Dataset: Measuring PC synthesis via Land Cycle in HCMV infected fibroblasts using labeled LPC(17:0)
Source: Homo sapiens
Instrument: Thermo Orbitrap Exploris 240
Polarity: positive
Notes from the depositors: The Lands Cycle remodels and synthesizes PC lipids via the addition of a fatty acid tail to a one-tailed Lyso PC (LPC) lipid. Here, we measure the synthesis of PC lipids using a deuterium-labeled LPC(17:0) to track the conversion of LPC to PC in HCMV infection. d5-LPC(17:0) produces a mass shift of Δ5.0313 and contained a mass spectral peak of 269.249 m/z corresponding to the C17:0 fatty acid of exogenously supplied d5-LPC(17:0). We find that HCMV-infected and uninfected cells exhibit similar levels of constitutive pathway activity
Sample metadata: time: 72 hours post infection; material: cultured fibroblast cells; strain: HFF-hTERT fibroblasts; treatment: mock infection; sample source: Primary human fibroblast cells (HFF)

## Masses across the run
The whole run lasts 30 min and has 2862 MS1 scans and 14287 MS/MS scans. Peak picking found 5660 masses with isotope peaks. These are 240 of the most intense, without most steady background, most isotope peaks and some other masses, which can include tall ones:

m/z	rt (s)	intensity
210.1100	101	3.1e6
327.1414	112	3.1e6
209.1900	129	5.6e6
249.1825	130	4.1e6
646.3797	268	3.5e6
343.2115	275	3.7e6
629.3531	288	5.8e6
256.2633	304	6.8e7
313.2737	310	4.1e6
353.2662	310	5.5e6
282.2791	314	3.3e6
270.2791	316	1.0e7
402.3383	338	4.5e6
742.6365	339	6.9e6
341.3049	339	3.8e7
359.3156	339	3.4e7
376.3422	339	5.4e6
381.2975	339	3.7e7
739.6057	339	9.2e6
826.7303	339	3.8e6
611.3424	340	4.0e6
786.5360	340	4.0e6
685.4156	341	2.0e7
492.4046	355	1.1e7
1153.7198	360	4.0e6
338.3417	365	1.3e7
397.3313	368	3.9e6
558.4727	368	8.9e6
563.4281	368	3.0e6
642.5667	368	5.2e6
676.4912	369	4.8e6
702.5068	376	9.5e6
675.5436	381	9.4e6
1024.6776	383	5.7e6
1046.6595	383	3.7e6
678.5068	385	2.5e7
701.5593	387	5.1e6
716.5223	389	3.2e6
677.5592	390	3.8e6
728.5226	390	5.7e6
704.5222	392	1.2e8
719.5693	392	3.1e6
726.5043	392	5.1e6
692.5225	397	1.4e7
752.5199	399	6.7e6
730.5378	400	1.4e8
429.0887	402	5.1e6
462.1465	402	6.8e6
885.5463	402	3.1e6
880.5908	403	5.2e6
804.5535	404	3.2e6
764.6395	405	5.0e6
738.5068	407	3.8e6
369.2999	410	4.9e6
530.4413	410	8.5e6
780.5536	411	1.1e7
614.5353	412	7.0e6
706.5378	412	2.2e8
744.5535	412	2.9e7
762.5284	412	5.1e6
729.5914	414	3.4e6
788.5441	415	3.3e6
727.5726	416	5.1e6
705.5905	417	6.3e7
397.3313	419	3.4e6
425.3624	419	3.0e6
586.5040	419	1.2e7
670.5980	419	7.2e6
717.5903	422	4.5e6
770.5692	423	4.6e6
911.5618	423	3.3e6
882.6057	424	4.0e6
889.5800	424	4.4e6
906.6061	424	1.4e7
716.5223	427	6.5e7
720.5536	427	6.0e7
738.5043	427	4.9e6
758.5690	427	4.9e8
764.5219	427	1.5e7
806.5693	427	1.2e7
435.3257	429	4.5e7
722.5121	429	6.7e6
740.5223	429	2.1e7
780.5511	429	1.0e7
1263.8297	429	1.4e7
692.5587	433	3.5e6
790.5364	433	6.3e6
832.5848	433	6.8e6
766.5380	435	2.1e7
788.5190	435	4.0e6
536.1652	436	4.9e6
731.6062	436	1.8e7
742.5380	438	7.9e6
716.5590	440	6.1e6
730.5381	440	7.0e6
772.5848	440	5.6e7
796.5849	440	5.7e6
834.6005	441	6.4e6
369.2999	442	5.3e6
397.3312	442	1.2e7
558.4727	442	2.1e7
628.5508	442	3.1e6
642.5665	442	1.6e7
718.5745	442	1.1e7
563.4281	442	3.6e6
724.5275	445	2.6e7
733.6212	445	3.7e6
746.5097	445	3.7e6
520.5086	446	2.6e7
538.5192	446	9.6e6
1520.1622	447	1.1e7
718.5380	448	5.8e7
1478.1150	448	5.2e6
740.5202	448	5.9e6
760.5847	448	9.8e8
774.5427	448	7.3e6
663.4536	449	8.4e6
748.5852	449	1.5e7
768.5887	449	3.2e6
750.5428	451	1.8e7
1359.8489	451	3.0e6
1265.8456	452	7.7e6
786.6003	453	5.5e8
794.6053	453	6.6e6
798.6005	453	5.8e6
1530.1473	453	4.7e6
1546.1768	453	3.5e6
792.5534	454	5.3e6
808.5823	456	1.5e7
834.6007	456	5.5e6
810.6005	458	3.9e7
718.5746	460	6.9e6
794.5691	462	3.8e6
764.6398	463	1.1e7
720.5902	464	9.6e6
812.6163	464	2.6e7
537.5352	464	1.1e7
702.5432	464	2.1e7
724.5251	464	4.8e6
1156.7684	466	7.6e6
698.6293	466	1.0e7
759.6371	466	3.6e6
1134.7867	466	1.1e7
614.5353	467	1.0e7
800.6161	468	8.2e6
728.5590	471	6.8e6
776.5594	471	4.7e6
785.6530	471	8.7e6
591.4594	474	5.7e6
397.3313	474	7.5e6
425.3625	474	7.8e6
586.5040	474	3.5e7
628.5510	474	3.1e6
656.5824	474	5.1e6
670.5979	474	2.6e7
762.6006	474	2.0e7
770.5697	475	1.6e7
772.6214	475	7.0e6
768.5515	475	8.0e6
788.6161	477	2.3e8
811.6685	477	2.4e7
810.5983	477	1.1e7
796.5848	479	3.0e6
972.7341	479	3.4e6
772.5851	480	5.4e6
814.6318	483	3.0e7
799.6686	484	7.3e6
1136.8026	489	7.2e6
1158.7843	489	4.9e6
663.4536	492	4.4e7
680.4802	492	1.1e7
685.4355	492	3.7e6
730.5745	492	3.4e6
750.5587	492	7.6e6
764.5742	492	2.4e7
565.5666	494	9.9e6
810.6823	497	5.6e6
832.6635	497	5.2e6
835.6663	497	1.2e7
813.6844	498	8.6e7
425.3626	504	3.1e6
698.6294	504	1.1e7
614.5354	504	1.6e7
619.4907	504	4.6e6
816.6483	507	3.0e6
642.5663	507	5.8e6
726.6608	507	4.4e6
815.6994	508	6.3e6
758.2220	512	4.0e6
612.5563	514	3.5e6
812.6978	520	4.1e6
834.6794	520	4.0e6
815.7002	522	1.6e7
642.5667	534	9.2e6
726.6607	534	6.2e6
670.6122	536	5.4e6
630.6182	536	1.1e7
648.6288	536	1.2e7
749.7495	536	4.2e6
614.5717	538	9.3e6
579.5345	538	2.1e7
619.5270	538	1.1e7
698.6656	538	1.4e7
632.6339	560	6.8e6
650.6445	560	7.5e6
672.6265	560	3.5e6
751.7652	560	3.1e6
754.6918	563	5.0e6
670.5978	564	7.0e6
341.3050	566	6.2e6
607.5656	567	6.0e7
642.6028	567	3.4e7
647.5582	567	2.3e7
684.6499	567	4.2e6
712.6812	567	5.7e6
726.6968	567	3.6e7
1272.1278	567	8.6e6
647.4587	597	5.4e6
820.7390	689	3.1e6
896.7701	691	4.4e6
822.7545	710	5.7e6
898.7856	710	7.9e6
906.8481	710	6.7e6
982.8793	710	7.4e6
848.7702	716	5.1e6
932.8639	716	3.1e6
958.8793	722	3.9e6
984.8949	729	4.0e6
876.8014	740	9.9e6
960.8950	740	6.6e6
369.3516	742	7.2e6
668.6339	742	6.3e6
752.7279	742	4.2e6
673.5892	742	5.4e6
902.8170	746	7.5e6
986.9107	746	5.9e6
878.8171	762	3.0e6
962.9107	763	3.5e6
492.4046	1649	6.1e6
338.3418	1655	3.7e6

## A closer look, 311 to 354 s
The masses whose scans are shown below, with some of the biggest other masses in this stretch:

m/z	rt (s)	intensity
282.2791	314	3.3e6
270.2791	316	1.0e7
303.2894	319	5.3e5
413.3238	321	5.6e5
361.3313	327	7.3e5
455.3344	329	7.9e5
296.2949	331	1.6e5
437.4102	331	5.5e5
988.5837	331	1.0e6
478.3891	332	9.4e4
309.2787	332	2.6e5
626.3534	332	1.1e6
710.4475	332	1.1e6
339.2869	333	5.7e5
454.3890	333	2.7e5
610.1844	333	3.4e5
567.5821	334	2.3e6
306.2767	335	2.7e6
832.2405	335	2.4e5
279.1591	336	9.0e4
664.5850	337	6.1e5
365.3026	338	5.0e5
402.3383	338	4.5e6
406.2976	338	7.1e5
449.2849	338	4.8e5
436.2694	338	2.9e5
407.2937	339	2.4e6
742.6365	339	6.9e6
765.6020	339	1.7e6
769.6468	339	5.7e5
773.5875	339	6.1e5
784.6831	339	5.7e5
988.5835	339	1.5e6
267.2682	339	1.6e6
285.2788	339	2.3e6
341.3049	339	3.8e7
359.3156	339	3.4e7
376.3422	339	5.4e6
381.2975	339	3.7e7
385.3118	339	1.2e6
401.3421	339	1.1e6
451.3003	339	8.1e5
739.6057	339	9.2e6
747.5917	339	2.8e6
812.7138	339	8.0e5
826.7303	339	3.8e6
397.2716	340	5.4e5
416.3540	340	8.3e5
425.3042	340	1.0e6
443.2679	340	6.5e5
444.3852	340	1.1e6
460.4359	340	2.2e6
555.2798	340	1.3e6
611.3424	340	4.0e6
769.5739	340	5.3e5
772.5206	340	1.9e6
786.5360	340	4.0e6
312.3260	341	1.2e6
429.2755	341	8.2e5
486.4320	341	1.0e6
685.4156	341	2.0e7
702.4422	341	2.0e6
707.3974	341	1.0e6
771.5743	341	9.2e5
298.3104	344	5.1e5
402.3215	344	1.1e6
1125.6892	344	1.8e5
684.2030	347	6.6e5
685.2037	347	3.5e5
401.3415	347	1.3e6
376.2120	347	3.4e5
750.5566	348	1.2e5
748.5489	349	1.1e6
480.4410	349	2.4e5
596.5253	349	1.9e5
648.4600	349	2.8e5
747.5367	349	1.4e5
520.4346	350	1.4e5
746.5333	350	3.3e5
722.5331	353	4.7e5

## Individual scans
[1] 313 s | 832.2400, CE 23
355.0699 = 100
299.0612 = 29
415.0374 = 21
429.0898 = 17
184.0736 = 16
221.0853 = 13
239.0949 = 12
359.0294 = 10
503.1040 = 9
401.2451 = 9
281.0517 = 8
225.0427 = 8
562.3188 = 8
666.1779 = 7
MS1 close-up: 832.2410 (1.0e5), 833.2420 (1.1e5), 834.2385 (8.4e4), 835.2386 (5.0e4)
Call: Likely siloxane background ion. Estimated probability 0.95.

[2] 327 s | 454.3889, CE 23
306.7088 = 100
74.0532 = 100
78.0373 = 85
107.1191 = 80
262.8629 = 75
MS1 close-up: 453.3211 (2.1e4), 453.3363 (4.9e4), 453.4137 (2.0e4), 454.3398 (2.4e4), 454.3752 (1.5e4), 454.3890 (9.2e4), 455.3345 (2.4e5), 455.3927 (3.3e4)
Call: Composition C27H52NO4+; not identified further. This scan alone may not settle the call. Some main peaks are unassigned, so the spectrum may be mixed.

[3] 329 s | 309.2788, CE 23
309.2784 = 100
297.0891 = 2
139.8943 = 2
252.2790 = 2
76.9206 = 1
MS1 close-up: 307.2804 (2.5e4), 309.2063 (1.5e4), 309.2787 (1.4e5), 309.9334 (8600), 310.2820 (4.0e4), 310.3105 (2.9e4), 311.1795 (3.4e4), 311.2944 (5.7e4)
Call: Ion formula probably C20H37O2+.

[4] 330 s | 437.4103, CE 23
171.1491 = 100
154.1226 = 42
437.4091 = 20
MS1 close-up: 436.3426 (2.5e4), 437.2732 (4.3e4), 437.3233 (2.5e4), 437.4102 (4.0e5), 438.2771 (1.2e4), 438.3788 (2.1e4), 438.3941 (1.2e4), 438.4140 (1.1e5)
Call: Composition C27H53N2O2+; not identified further. Estimated probability 0.92.
Peaks: 154.1226 C9H16NO+ | 171.1491 C9H19N2O+ | 437.4091 precursor

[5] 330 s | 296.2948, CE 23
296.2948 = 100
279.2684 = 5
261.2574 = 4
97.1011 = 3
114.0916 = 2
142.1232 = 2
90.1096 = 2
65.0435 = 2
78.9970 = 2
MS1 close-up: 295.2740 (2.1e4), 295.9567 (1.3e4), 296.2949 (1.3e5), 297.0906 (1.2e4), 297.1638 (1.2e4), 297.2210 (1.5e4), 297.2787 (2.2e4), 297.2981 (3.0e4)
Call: Composition C19H38NO+; not identified further. Estimated probability 0.90.
Peaks: 97.1011 C7H13+ (loss of C12H25NO) | 114.0916 C6H12NO+ (loss of C13H26) | 142.1232 C8H16NO+ (loss of C11H22) | 261.2574 C19H33+ (loss of H2O + NH3) | 279.2684 C19H35O+ (loss of NH3) | 296.2948 precursor

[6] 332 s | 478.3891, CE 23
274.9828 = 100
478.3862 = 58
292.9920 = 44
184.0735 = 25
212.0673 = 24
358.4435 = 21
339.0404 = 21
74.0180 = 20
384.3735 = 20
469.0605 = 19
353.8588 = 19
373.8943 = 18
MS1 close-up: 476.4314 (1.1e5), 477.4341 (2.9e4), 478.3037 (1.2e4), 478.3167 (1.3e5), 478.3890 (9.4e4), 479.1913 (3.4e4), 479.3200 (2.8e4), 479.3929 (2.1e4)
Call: Ion formula probably C29H52NO4+. This scan alone may not settle the call. Some main peaks are unassigned, so the spectrum may be mixed. The spectrum may be mixed.

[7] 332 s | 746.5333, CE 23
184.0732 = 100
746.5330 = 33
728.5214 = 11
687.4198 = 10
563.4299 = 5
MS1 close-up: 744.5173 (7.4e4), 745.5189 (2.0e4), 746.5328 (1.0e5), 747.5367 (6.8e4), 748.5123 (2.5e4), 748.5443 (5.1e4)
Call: C40H77NO9P+; most likely C40H76NO9P as [M+H]+. No structure assigned. Estimated probability 0.71. Likely class: Glycerophospholipids.
Peaks: 184.0732 C5H15NO4P+ | 563.4299 C34H59O6+ | 728.5214 C40H75NO8P+ (loss of H2O) | 746.5330 precursor

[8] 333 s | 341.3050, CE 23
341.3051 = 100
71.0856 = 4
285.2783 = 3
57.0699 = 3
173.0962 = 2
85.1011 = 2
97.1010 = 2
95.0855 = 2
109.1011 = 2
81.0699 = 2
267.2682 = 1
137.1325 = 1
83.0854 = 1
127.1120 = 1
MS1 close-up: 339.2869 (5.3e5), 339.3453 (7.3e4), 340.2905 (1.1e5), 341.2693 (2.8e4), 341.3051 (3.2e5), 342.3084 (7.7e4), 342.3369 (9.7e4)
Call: Likely the lipid MG 18:0 (C21H42O4, [M+H-H2O]+). Estimated probability 0.79.
Peaks: 57.0699 C4H9+ | 71.0856 C5H11+ | 81.0699 C6H9+ | 83.0854 C6H11+ | 85.1011 C6H13+ | 95.0855 C7H11+ | 97.1010 C7H13+ | 109.1011 C8H13+ | 127.1120 C8H15O+ | 137.1325 C10H17+ | 267.2682 C18H35O+ (loss of C3H6O2) | 285.2783 C18H37O2+ (loss of C3H4O) | 341.3051 precursor

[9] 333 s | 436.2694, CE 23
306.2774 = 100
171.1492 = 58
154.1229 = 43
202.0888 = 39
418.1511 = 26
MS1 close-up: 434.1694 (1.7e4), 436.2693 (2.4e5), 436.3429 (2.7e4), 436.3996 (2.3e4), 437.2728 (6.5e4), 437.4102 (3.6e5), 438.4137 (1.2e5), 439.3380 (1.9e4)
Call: Ion formula probably C24H38NO6+. This scan alone may not settle the call.

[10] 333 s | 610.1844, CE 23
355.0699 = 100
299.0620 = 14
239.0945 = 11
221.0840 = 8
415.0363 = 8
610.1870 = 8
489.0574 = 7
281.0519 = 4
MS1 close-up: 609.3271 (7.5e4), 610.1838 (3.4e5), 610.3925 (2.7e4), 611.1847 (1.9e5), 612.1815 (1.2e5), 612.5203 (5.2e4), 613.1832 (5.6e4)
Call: Likely siloxane background ion. Estimated probability 0.95.

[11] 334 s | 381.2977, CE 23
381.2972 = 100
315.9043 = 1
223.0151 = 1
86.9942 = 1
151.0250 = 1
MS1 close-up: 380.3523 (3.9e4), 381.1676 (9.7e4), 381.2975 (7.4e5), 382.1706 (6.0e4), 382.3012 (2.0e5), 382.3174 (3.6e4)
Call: Ion formula probably C21H42NaO4+. This ion alone may not settle the call.

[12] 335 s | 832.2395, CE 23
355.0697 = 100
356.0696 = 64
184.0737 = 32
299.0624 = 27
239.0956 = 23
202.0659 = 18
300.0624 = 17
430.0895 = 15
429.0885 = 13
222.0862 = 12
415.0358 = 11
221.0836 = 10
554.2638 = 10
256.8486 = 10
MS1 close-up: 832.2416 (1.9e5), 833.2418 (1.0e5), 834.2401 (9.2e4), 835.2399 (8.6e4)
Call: Likely siloxane background ion. Estimated probability 0.95.

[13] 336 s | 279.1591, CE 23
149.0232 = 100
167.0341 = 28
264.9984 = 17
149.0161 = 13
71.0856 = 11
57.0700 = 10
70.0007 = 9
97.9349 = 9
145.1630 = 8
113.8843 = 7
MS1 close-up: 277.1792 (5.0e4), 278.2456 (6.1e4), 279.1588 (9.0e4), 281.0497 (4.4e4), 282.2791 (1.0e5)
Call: C16H23O4+; most likely C16H22O4 as [M+H]+. No structure assigned. Estimated probability 0.88. Likely class: Benzene and substituted derivatives.
Structure candidates for C16H22O4 [M+H]+, most likely first: Diisobutyl phthalate, CC(C)COC(=O)c1ccccc1C(=O)OCC(C)C 26% | Octyl hydrogen phthalate, CCCCCCCCOC(=O)c1ccccc1C(=O)O 7% | MEHP, CCCCC(CC)COC(=O)c1ccccc1C(=O)O 5% | Dibutyl phthalate, CCCCOC(=O)c1ccccc1C(=O)OCCCC 4% | not listed 58%
Peaks: 57.0700 C4H9+ | 71.0856 C5H11+ | 149.0232 C8H5O3+ (loss of C8H18O) | 167.0341 C8H7O4+ (loss of C8H16)

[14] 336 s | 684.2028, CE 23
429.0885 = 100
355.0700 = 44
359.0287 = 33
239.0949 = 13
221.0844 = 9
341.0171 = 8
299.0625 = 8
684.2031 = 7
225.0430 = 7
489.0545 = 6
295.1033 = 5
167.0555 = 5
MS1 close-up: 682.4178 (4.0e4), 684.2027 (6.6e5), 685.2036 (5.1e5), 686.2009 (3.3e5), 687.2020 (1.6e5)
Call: Likely siloxane background ion. Estimated probability 0.95.

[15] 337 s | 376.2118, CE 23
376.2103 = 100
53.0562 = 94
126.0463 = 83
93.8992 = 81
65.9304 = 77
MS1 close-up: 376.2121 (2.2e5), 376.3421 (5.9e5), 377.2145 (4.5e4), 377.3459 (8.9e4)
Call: Ion formula probably C21H30NO5+. This ion alone may not settle the call. The spectrum may be mixed.

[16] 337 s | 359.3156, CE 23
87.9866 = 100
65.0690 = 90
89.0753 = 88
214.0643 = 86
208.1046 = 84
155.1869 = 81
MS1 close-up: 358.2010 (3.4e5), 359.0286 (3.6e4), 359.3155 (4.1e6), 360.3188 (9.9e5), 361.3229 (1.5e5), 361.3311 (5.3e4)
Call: Appears at about the same time as scan 11, and together they fit one molecule, C21H42O4, as [M+Na]+ there and [M+H]+ here. The ion is then C21H43O4+.

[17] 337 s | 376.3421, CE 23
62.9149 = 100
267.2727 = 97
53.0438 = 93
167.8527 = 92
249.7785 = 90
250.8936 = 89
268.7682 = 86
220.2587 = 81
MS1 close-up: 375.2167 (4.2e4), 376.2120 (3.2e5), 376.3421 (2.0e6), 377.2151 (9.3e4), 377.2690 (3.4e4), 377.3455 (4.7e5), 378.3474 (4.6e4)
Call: Comes out with scan 11, and the two masses fit one molecule, C21H42O4, as [M+Na]+ there and [M+NH4]+ here. The ion is then C21H46NO4+.

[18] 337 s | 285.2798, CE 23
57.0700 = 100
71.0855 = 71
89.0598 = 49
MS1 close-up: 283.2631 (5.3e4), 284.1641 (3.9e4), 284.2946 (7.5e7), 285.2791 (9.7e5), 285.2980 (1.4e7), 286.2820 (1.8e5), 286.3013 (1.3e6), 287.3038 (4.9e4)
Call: Comes out with scan 8, whose fragments include this mass, so it may be a piece formed before the scan. Going by this scan only: Ion formula probably C18H37O2+. Estimated probability 0.80. The spectrum may be mixed.
Peaks: 57.0700 C4H9+ | 71.0855 C5H11+

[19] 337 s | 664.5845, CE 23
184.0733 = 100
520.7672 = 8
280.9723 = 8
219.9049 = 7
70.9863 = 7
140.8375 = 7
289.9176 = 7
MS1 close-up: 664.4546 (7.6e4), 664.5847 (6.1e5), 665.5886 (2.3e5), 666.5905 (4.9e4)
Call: Likely inorganic or metal-containing ion. Estimated probability 0.65.

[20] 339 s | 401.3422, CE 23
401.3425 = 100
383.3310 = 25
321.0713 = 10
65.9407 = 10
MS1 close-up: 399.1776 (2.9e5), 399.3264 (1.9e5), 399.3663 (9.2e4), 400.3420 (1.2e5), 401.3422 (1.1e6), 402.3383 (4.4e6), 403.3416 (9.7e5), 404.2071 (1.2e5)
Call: Ion formula probably C27H45O2+. This scan alone may not settle the call. Estimated probability 0.90.
Structure candidates, most likely first: cholesta-5,7-dien-3beta,25-diol, CC(CCCC(C)(C)O)C1CCC2C3=CC=C4CC(O)CCC4(C)C3CCC21C as [M+H]+ 11% | Cholesta-5,7-diene-1,3-diol, CC(C)CCCC(C)C1CCC2C3=CC=C4CC(O)CC(O)C4(C)C3CCC21C as [M+H]+ 7% | Colestolone, CC(C)CCCC(C)C1CC(=O)C2=C3CCC4CC(O)CCC4(C)C3CCC21C as [M+H]+ 6% | cholestan-6-oxo-3,5-diol (LMST01010126), CC(C)CCCC(C)C1CCC2C3CC(=O)C4(O)CC(O)CCC4(C)C3CCC12C as [M+H-H2O]+ 4% | not listed 72%
Peaks: 383.3310 C27H43O+ (loss of H2O) | 401.3425 precursor

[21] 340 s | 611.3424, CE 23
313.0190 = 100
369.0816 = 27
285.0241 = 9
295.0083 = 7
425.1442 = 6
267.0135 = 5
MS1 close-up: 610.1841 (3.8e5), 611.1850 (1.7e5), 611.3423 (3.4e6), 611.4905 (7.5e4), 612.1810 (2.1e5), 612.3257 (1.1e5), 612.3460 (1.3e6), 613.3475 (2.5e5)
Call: Level 4: C32H51O11+.
Peaks: 267.0135 C11H7O8+ | 285.0241 C11H9O9+ | 295.0083 C12H7O9+ | 313.0190 C12H9O10+ | 369.0816 C16H17O10+ | 425.1442 C20H25O10+ (loss of C12H26O)

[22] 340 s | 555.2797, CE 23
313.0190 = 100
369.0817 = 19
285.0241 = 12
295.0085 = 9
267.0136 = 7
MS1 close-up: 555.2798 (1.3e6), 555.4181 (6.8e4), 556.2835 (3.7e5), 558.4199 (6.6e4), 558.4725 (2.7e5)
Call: Ion formula probably C28H43O11+. Estimated probability 0.50.
Peaks: 267.0136 C11H7O8+ | 285.0241 C11H9O9+ | 295.0085 C12H7O9+ | 313.0190 C12H9O10+ | 369.0817 C16H17O10+ (loss of C12H26O)

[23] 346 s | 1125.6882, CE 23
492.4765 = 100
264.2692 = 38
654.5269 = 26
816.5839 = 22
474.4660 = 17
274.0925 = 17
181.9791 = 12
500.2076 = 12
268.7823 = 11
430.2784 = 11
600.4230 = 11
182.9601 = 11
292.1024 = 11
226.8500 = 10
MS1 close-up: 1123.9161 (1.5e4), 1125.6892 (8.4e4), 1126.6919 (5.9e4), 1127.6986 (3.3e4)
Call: C55H101N2O21+; most likely C55H100N2O21 as [M+H]+. No structure assigned. Estimated probability 0.90. Likely class: Sphingolipids.
Structure candidates for C55H100N2O21 [M+H]+, most likely first: GM3 d18:1/14:0, CCCCCCCCCCCCCC=CC(O)C(COC1OC(CO)C(OC2OC(CO)C(O)C(OC3(C(=O)O)CC(O)C(NC(C)=O)C(C(O)C(O)CO)O3)C2O)C(O)C1O)NC(=O)CCCCCCCCCCCCC 24% | GM3 d20:1/12:0, CCCCCCCCCCCCCCCC=CC(O)C(COC1OC(CO)C(OC2OC(CO)C(O)C(OC3(C(=O)O)CC(O)C(NC(C)=O)C(C(O)C(O)CO)O3)C2O)C(O)C1O)NC(=O)CCCCCCCCCCC 5% | not listed 71%
Peaks: 264.2692 C18H34N+ | 274.0925 C11H16NO7+ | 292.1024 C11H18NO8+ | 474.4660 C32H60NO+ | 492.4765 C32H62NO2+ | 500.2076 C30H30NO6+ | 816.5839 C44H82NO12+

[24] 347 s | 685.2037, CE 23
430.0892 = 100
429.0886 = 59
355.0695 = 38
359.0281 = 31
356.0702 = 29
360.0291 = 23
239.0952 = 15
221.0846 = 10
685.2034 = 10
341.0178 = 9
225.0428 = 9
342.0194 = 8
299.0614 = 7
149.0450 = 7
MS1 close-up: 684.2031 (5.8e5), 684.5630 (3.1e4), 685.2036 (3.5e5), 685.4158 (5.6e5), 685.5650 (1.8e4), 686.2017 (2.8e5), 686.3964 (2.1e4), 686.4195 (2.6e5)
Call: Likely siloxane background ion. Estimated probability 0.95. The spectrum may be mixed.

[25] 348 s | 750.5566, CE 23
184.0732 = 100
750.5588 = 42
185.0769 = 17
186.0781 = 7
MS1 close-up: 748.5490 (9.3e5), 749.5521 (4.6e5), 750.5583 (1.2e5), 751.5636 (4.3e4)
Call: Likely the lipid PS O-34:1 (C40H78NO9P, [M+H]+). What was isolated is the M+2 isotope of that ion. Estimated probability 0.74.

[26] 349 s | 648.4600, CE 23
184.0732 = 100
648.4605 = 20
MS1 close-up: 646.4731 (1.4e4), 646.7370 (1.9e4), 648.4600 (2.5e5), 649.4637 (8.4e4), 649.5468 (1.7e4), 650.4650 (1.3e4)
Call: phosphatidylcholine; PC 26:1; C34H66NO8P; [M+H]+.
Peaks: 184.0732 C5H15NO4P+ | 648.4605 precursor

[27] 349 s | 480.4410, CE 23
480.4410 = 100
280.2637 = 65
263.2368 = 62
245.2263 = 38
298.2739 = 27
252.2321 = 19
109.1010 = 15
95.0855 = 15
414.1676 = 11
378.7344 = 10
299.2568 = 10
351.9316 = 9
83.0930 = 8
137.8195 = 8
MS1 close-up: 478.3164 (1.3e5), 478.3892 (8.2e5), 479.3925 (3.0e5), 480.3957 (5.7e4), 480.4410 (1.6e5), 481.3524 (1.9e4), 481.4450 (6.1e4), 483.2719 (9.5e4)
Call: Composition C30H58NO3+; not identified further. Estimated probability 0.94.
Peaks: 95.0855 C7H11+ | 109.1010 C8H13+ | 245.2263 C18H29+ | 252.2321 C16H30NO+ | 263.2368 C18H31O+ | 280.2637 C18H34NO+ | 298.2739 C18H36NO2+ (loss of C12H22O) | 480.4410 precursor

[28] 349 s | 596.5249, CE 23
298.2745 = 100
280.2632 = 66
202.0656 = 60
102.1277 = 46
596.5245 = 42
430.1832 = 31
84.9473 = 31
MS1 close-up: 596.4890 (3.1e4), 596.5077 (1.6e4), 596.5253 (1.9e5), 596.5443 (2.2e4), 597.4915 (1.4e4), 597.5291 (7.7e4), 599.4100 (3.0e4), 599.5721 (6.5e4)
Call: Ion formula probably C36H70NO5+. Estimated probability 0.74.
Peaks: 102.1277 C6H16N+ | 280.2632 C18H34NO+ | 298.2745 C18H36NO2+ | 596.5245 precursor

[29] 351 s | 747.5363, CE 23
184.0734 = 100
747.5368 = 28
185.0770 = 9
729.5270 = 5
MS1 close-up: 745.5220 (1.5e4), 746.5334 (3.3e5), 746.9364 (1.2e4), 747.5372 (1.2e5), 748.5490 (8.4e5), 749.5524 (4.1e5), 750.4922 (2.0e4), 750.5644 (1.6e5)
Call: A weak lead: PC 32:2;O, C40H76NO9P, [M+H]+. What was isolated is the M+1 isotope of that ion. Estimated probability 0.67.

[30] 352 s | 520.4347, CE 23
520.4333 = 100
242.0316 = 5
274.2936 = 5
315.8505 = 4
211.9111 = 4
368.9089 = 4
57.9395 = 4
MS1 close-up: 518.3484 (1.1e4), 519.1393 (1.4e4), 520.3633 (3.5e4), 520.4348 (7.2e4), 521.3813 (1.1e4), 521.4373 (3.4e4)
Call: Ion formula probably C32H58NO4+. This scan alone may not settle the call.

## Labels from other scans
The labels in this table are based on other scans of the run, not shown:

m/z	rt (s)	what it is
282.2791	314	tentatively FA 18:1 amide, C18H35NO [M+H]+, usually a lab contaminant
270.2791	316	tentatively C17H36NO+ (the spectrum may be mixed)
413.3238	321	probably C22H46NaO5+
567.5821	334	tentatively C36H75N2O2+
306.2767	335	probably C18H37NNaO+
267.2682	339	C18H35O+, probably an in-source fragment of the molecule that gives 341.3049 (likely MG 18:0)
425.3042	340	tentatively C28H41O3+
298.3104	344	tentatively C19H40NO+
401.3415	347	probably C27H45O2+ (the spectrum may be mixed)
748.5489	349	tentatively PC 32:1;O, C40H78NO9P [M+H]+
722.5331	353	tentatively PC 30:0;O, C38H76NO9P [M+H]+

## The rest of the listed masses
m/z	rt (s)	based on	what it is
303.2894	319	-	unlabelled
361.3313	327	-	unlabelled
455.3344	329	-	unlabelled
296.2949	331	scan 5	C19H38NO+
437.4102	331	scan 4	C27H53N2O2+
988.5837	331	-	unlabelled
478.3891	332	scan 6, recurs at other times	tentatively C29H52NO4+ (the spectrum may be mixed) (perhaps background, or a peak's tail)
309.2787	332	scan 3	tentatively C20H37O2+
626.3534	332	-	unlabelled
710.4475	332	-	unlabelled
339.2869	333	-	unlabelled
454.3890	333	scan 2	probably C27H52NO4+ (the spectrum may be mixed)
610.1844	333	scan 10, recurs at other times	probably a siloxane background ion (perhaps background, or a peak's tail)
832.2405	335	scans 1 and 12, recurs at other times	probably a siloxane background ion (perhaps background, or a peak's tail)
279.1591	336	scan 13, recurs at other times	probably C16H22O4 [M+H]+ (perhaps background, or a peak's tail)
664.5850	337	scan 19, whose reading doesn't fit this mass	unlabelled
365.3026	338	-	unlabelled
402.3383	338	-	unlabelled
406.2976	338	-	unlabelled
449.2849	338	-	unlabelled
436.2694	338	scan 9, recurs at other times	tentatively C24H38NO6+ (perhaps background, or a peak's tail)
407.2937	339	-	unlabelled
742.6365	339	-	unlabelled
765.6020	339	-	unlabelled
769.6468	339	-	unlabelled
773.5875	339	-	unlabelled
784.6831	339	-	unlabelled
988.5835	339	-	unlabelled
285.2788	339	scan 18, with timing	C18H37O2+, probably an in-source fragment of the molecule that gives 341.3049 (likely MG 18:0)
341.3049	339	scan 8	likely MG 18:0, C21H42O4 [M+H-H2O]+
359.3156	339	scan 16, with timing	probably [M+H]+ of the molecule that gives 381.2975 (tentatively C21H42O4)
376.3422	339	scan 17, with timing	probably [M+NH4]+ of the molecule that gives 381.2975 (tentatively C21H42O4)
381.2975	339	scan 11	tentatively C21H42NaO4+, which with 359.3156 and 376.3422 fits [M+Na]+ of C21H42O4
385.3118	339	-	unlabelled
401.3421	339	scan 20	tentatively C27H45O2+
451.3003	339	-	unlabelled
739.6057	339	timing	probably [2M+Na]+ of the molecule that gives 341.3049 (likely MG 18:0)
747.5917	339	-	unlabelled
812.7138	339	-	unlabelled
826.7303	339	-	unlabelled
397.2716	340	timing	probably [M+K]+ of the molecule that gives 341.3049 (likely MG 18:0)
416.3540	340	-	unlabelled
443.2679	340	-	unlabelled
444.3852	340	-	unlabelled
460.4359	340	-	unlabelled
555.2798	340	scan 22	tentatively C28H43O11+
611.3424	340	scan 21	C32H51O11+
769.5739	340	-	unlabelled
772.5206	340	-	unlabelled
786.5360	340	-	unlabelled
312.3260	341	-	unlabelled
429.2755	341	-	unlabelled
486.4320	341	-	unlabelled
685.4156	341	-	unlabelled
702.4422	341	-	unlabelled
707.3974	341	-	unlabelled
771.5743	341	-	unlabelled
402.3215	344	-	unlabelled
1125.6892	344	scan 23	probably C55H100N2O21 [M+H]+
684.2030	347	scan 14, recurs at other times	probably a siloxane background ion (perhaps background, or a peak's tail)
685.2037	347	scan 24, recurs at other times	probably a siloxane background ion (perhaps background, or a peak's tail)
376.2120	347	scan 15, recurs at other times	tentatively C21H30NO5+ (the spectrum may be mixed) (perhaps background, or a peak's tail)
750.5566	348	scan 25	perhaps an isotope peak of C40H79NO9P+
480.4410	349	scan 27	C30H58NO3+
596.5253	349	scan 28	tentatively C36H70NO5+
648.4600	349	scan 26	PC 26:1, C34H66NO8P [M+H]+
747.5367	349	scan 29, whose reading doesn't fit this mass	unlabelled
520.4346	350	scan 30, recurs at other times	tentatively C32H58NO4+ (perhaps background, or a peak's tail)
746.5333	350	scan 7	probably C40H76NO9P [M+H]+

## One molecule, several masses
- At 339 s, 5 masses probably come from one molecule, likely MG 18:0 (C21H42O4): 341.3049 [M+H-H2O]+, 397.2716 [M+K]+, 739.6057 [2M+Na]+, 267.2682 fragment and 285.2788 fragment.
- At 339 s, 3 masses probably come from one molecule, C21H42O4: 381.2975 [M+Na]+, 359.3156 [M+H]+ and 376.3422 [M+NH4]+.